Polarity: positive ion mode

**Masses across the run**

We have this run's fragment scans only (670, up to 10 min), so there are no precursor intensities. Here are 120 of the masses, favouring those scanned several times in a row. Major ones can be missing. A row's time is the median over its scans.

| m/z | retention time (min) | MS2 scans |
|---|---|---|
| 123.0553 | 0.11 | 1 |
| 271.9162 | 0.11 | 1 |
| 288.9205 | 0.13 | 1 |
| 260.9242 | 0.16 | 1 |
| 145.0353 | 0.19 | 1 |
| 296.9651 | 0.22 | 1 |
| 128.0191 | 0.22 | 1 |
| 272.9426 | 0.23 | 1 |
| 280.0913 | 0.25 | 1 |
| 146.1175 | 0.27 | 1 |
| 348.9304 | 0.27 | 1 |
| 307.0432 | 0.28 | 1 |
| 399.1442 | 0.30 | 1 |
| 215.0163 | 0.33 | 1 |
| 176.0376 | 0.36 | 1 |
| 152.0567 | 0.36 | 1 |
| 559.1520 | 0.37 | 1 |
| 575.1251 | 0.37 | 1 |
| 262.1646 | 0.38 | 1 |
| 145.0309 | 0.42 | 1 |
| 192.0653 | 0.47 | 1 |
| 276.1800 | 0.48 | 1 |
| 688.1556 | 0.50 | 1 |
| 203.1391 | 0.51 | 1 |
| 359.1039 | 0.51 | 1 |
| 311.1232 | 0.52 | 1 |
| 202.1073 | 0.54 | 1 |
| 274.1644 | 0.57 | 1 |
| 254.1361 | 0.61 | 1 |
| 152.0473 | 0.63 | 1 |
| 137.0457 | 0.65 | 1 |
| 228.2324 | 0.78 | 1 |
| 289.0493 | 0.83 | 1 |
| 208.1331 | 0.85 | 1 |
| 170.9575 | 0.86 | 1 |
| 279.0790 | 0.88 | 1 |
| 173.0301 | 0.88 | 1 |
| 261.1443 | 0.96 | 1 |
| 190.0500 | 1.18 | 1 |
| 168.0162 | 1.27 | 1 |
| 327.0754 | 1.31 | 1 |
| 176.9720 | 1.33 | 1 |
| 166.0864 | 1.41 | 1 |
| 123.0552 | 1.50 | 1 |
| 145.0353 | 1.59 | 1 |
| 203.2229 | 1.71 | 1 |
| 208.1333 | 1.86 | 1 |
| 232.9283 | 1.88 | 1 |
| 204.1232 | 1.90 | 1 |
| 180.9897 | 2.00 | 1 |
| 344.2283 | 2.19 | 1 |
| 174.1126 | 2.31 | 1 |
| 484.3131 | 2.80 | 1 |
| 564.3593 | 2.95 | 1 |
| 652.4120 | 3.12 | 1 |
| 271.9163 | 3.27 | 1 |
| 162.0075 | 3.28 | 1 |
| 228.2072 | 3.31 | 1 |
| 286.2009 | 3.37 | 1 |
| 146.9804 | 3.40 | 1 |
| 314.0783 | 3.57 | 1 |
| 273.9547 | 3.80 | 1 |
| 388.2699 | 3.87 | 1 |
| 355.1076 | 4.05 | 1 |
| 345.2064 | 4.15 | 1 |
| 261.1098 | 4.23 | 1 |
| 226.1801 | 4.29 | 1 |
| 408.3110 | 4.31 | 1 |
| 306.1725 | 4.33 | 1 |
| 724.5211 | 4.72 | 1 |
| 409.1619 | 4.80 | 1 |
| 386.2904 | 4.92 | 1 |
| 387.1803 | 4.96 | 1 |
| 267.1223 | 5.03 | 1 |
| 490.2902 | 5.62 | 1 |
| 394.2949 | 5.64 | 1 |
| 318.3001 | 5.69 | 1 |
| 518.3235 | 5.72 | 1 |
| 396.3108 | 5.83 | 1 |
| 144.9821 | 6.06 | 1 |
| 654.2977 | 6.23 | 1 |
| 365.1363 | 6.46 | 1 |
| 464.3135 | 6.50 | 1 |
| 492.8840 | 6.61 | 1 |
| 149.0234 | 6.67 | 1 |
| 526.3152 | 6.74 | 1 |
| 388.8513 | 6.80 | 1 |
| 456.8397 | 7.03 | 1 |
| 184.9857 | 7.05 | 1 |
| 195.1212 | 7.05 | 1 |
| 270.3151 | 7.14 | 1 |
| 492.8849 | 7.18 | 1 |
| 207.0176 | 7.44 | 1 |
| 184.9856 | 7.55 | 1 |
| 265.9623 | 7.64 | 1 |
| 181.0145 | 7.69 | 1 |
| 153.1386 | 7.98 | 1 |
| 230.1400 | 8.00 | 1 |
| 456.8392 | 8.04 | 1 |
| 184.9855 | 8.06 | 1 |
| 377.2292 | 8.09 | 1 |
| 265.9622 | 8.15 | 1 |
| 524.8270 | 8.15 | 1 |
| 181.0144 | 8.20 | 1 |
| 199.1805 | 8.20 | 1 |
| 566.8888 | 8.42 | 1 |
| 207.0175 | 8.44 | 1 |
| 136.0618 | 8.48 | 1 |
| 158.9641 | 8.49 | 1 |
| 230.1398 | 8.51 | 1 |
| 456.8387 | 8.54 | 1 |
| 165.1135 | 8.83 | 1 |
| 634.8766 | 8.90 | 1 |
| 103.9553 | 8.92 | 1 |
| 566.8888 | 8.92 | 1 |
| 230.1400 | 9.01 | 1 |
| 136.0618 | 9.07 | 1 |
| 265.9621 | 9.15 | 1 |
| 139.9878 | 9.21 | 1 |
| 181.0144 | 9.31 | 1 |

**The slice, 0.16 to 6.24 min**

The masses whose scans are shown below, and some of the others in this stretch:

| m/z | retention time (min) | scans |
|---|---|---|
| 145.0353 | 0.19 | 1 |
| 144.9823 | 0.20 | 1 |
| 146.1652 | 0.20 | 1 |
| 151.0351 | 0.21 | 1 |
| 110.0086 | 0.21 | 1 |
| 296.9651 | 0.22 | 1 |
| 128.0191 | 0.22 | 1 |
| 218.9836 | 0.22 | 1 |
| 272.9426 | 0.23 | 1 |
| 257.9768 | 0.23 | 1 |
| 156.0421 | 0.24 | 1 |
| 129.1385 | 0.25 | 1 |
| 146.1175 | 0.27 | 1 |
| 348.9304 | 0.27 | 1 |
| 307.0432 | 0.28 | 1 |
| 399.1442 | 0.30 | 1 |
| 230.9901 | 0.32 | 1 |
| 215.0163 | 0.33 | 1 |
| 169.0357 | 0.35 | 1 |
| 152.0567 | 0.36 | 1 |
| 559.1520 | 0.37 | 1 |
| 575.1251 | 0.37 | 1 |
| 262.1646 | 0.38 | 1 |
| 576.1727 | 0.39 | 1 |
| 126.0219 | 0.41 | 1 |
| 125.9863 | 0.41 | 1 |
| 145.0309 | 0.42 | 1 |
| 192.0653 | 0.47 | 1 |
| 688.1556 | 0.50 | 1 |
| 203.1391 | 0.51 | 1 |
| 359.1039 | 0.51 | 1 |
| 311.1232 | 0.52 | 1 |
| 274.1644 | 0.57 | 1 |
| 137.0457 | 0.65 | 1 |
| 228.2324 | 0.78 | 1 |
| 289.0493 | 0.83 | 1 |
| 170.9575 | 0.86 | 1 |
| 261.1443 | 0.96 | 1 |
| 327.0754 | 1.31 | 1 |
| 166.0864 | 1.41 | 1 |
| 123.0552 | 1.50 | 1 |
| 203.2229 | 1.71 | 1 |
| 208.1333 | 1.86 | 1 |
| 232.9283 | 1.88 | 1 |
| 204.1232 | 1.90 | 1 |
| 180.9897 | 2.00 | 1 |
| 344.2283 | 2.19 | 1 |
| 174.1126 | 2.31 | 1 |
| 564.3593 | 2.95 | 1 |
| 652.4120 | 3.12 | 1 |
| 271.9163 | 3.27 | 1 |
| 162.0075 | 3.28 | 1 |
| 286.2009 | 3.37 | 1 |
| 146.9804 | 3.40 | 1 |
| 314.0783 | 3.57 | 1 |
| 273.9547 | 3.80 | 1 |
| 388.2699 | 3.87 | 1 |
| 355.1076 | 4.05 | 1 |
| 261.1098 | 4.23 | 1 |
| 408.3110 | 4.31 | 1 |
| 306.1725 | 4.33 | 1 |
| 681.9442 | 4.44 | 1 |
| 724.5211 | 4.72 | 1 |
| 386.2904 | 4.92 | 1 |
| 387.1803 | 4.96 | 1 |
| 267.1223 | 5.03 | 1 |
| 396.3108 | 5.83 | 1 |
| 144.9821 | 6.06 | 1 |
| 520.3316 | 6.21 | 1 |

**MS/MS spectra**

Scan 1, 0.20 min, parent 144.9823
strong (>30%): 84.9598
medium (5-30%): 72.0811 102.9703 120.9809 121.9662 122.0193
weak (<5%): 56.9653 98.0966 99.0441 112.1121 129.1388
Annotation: Reads as inorganic or metal-containing ion. Confidence 0.80.

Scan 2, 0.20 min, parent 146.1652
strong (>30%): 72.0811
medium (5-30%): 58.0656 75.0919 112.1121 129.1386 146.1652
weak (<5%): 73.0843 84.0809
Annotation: Level 2: spermidine | C7H19N3 | [M+H]+ | NCCCCNCCCN.
Fragment ions:
146.1652 precursor
129.1386 C7H17N2+ (NH3 lost)
75.0919 C3H11N2+ (C4H9N lost)
72.0811 C4H10N+ (C3H10N2 lost)
58.0656 C3H8N+ (C4H12N2 lost)

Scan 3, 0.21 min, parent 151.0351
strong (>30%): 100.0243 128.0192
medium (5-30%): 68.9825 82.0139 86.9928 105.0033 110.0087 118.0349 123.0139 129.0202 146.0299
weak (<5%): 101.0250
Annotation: Reads as magnesium adduct ion (MgC5H7N2O2+). Confidence 0.79.

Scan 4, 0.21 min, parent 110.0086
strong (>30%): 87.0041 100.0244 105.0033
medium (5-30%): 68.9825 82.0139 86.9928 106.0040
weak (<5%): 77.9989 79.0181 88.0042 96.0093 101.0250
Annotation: Reads as magnesium adduct ion (MgC3H4NO2+). Confidence 0.96.

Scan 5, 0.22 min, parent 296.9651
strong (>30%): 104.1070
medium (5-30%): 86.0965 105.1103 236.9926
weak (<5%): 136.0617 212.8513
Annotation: Reads as inorganic or metal-containing ion. A better scan would help confirm this. Confidence 0.78.

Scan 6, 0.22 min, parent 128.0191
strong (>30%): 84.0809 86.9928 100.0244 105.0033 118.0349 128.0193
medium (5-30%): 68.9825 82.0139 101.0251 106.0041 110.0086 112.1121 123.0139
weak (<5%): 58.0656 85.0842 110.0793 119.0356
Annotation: Reads as magnesium adduct ion (MgC3H6NO3+). Confidence 0.73.

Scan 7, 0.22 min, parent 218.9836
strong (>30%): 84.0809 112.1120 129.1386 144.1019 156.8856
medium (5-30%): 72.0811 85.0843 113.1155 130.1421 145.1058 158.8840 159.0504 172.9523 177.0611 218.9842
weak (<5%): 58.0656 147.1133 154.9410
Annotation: Reads as inorganic or metal-containing ion. A better scan would help confirm this. Confidence 0.64.

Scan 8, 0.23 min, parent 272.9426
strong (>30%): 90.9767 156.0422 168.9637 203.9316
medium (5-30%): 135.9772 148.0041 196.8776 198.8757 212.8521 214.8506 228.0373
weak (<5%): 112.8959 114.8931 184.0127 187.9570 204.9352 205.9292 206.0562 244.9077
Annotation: Reads as inorganic or metal-containing ion. Confidence 0.65.

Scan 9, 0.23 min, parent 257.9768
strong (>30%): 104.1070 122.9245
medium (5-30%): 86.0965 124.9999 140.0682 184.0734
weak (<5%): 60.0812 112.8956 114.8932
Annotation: Reads as inorganic or metal-containing ion. A better scan would help confirm this. Confidence 0.78.

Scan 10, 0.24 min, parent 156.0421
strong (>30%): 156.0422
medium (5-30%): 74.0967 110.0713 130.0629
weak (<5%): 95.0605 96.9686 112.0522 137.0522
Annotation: Reads as inorganic or metal-containing ion. A better scan would help confirm this. Confidence 0.78.

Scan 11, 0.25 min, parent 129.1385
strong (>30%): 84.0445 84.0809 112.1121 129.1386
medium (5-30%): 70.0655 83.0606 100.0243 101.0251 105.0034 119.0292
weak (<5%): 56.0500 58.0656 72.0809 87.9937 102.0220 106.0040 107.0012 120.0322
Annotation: Comes out with scan 2, and the two masses fit one molecule, C7H19N3, as [M+H]+ there and [M+H-NH3]+ here. That would make the ion C7H17N2+.
Fragment ions:
129.1386 precursor
112.1121 C7H14N+ (NH3 lost)
84.0809 C5H10N+ (C2H7N lost)
72.0809 C4H10N+ (C3H7N lost)
70.0655 C4H8N+ (C3H9N lost)
58.0656 C3H8N+ (C4H9N lost)
Possible structures for C7H16N2 [M+H]+ (probability):
0.12 3-pyrrolidin-1-ylpropan-1-amine, NCCCN1CCCC1
0.04 1,5-diazonane, C1CCNCCCNC1
0.84 not listed

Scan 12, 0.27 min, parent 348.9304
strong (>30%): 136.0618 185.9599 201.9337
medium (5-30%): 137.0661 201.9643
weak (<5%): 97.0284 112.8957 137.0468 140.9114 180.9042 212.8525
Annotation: Reads as inorganic or metal-containing ion. Confidence 0.80.

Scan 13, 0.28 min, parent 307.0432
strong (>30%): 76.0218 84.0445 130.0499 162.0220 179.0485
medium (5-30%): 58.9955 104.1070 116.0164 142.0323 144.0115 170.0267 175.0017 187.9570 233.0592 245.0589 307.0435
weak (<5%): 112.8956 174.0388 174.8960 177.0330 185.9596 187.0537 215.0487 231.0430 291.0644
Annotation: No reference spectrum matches. Formula: undetermined. Mass differences fit C5H8O4 to 175.0017.

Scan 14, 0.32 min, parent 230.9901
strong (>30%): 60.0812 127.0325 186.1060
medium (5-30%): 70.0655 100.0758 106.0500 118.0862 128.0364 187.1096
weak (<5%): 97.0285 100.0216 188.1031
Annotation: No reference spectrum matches. Formula: undetermined.

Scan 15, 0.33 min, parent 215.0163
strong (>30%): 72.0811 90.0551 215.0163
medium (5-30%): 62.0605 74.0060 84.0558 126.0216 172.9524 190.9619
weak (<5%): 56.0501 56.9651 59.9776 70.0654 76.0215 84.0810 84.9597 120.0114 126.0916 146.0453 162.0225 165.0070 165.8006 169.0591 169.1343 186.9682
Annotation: Best ion formula, uncertain: C6H8NaO7+. A better scan would help confirm this.

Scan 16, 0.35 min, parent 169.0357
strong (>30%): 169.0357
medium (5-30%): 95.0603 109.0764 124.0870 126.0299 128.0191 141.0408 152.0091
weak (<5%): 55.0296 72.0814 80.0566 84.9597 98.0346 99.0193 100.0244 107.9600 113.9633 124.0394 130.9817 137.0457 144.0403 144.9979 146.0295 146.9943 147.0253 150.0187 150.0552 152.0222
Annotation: Tentatively Uric acid, O=c1[nH]c(=O)c2[nH]c(O)nc2[nH]1 (C5H4N4O3, [M+H]+).

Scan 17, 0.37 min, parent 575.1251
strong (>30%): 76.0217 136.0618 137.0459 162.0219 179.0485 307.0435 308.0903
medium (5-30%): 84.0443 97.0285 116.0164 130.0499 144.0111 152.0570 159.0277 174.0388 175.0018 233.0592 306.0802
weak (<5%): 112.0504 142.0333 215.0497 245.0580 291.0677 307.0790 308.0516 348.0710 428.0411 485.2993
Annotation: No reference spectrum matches. Formula: undetermined.

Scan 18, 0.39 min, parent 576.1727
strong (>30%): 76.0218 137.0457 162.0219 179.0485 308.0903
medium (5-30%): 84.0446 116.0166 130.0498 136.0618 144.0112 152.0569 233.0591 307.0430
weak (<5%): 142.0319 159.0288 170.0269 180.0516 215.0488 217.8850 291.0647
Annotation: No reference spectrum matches. Formula: undetermined.

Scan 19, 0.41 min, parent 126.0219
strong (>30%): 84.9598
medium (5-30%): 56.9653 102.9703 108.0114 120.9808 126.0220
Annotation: Taurine, NCCS(=O)(=O)O; C2H7NO3S, [M+H]+. No standard was run. Some main peaks are unassigned, so the spectrum may be mixed.

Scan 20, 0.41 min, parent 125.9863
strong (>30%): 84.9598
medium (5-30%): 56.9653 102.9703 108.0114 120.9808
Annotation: Reads as calcium adduct ion (CaC3H4NO2+). Confidence 0.65.

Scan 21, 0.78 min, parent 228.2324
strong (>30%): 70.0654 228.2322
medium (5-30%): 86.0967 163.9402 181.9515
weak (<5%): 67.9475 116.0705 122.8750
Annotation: Ion C14H30NO+, likely [M+H]+ of C14H29NO; structure open. Confidence 0.76.
Fragment ions:
228.2322 precursor
86.0967 C5H12N+
70.0654 C4H8N+
Possible structures for C14H29NO [M+H]+ (probability):
0.23 Tetradecanamide, CCCCCCCCCCCCCC(N)=O
0.04 2-(dodec-1-enylamino)ethanol, CCCCCCCCCCC=CNCCO
0.04 N-dodecylacetamide, CCCCCCCCCCCCNC(C)=O
0.04 4-decylmorpholine, CCCCCCCCCCN1CCOCC1
0.03 1-aminotetradec-3-en-2-ol, CCCCCCCCCCC=CC(O)CN
0.62 not listed

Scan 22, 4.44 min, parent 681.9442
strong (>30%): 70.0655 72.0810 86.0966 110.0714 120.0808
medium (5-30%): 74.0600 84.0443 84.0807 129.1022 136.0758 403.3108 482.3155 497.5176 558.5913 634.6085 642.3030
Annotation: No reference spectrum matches. Formula: undetermined.

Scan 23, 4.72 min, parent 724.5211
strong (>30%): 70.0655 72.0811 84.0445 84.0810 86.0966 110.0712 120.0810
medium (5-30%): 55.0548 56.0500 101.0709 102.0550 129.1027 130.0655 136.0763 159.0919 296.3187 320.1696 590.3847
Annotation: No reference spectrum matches. Formula: undetermined.

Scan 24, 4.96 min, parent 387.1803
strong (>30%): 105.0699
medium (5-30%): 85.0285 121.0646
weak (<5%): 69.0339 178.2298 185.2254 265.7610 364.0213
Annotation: Ion C22H27O6+, likely [M+H]+ of C22H26O6; structure open. Confidence 0.78.
Fragment ions:
121.0646 C8H9O+
105.0699 C8H9+
85.0285 C4H5O2+
Possible structures for C22H26O6 [M+H]+ (probability):
0.48 Cc1ccc(C2OC3COC(c4ccc(C)cc4)OC3C(C(O)CO)O2)cc1
0.04 Cc1ccccc1C1OC2COC(c3ccccc3C)OC2C(C(O)CO)O1
0.04 Cc1ccc(COC2OC3COC(c4ccc(C)cc4)OC3C(O)C2O)cc1
0.04 Cc1ccc(C2OCC(C(O)C(O)C3COC(c4ccc(C)cc4)O3)O2)cc1
0.03 Cc1ccc(C2OCC(C3OC(c4ccc(C)cc4)OC3C(O)CO)O2)cc1
0.37 not listed

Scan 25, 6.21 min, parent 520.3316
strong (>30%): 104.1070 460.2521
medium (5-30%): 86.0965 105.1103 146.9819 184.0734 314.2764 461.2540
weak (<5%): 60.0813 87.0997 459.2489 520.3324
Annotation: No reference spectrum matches. Formula: undetermined.

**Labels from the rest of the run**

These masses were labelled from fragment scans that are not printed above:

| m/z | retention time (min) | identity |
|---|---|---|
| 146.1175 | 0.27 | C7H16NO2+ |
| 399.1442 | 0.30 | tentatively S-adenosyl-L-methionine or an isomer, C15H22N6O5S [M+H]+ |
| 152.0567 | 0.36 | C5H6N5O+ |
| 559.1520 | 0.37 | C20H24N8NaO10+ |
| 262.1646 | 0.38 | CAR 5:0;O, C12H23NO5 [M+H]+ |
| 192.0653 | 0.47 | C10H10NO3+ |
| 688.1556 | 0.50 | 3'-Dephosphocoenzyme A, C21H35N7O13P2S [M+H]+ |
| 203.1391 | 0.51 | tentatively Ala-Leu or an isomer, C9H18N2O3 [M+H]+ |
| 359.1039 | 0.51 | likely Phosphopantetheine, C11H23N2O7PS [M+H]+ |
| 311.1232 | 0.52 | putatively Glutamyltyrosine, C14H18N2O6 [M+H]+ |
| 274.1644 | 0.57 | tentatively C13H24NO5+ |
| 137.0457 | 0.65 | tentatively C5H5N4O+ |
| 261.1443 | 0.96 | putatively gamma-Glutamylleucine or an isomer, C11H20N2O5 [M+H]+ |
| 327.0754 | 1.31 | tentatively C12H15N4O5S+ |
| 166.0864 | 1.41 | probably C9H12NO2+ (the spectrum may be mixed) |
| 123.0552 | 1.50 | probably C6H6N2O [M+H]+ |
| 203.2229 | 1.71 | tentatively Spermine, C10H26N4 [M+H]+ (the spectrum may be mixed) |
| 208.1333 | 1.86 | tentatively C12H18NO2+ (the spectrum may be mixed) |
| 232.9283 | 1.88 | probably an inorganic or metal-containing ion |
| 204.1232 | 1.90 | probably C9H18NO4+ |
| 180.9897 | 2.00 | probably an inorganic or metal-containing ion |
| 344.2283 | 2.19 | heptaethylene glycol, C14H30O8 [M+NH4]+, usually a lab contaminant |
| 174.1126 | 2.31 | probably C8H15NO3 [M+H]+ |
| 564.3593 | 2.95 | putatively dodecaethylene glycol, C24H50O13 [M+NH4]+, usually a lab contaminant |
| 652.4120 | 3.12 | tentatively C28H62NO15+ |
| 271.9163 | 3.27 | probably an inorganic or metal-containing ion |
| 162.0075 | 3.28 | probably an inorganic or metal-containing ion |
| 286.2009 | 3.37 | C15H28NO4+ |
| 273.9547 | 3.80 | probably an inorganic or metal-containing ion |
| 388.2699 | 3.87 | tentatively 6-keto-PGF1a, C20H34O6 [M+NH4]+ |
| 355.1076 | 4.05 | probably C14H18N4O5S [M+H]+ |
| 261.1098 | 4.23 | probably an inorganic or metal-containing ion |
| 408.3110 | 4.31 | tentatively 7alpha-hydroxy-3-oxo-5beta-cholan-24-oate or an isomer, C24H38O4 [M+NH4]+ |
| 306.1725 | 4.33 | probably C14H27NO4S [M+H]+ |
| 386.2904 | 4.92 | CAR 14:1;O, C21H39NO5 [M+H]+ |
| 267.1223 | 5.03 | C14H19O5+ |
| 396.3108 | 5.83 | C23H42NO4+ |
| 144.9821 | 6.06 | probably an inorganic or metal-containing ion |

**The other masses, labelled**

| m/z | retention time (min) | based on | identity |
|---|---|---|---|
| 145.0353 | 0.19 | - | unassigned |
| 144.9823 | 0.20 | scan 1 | probably an inorganic or metal-containing ion |
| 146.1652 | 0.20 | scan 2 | putatively spermidine, C7H19N3 [M+H]+ |
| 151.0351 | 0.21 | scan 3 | probably a magnesium adduct ion |
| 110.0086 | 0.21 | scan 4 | probably a magnesium adduct ion |
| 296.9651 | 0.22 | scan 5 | probably an inorganic or metal-containing ion |
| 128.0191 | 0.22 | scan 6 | probably a magnesium adduct ion |
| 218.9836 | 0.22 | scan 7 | probably an inorganic or metal-containing ion |
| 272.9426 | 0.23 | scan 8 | probably an inorganic or metal-containing ion |
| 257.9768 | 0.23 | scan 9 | probably an inorganic or metal-containing ion |
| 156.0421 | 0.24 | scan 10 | probably an inorganic or metal-containing ion |
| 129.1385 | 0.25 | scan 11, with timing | probably [M+H-NH3]+ of the molecule that gives 146.1652 (putatively spermidine) |
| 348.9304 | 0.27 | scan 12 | probably an inorganic or metal-containing ion |
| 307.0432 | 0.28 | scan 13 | unassigned |
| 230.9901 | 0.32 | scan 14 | unassigned |
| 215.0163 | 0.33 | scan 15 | tentatively C6H8NaO7+ |
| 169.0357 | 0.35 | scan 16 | tentatively Uric acid, C5H4N4O3 [M+H]+ |
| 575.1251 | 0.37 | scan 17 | unassigned |
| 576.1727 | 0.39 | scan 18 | unassigned |
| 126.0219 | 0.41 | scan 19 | likely Taurine, C2H7NO3S [M+H]+ (the spectrum may be mixed) |
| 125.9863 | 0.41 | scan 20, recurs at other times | probably a calcium adduct ion (perhaps background, or a peak's tail) |
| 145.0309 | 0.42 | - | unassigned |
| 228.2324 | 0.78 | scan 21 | probably C14H29NO [M+H]+ |
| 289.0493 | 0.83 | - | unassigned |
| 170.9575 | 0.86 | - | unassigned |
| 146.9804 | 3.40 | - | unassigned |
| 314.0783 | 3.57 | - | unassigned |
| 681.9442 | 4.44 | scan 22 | unassigned |
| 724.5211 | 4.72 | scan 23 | unassigned |
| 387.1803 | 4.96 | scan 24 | probably C22H26O6 [M+H]+ |
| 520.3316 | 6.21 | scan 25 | unassigned |

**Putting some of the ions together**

- At 0.20 min, 2 masses probably come from one molecule, putatively spermidine (C7H19N3): 146.1652 [M+H]+ and 129.1385 [M+H-NH3]+.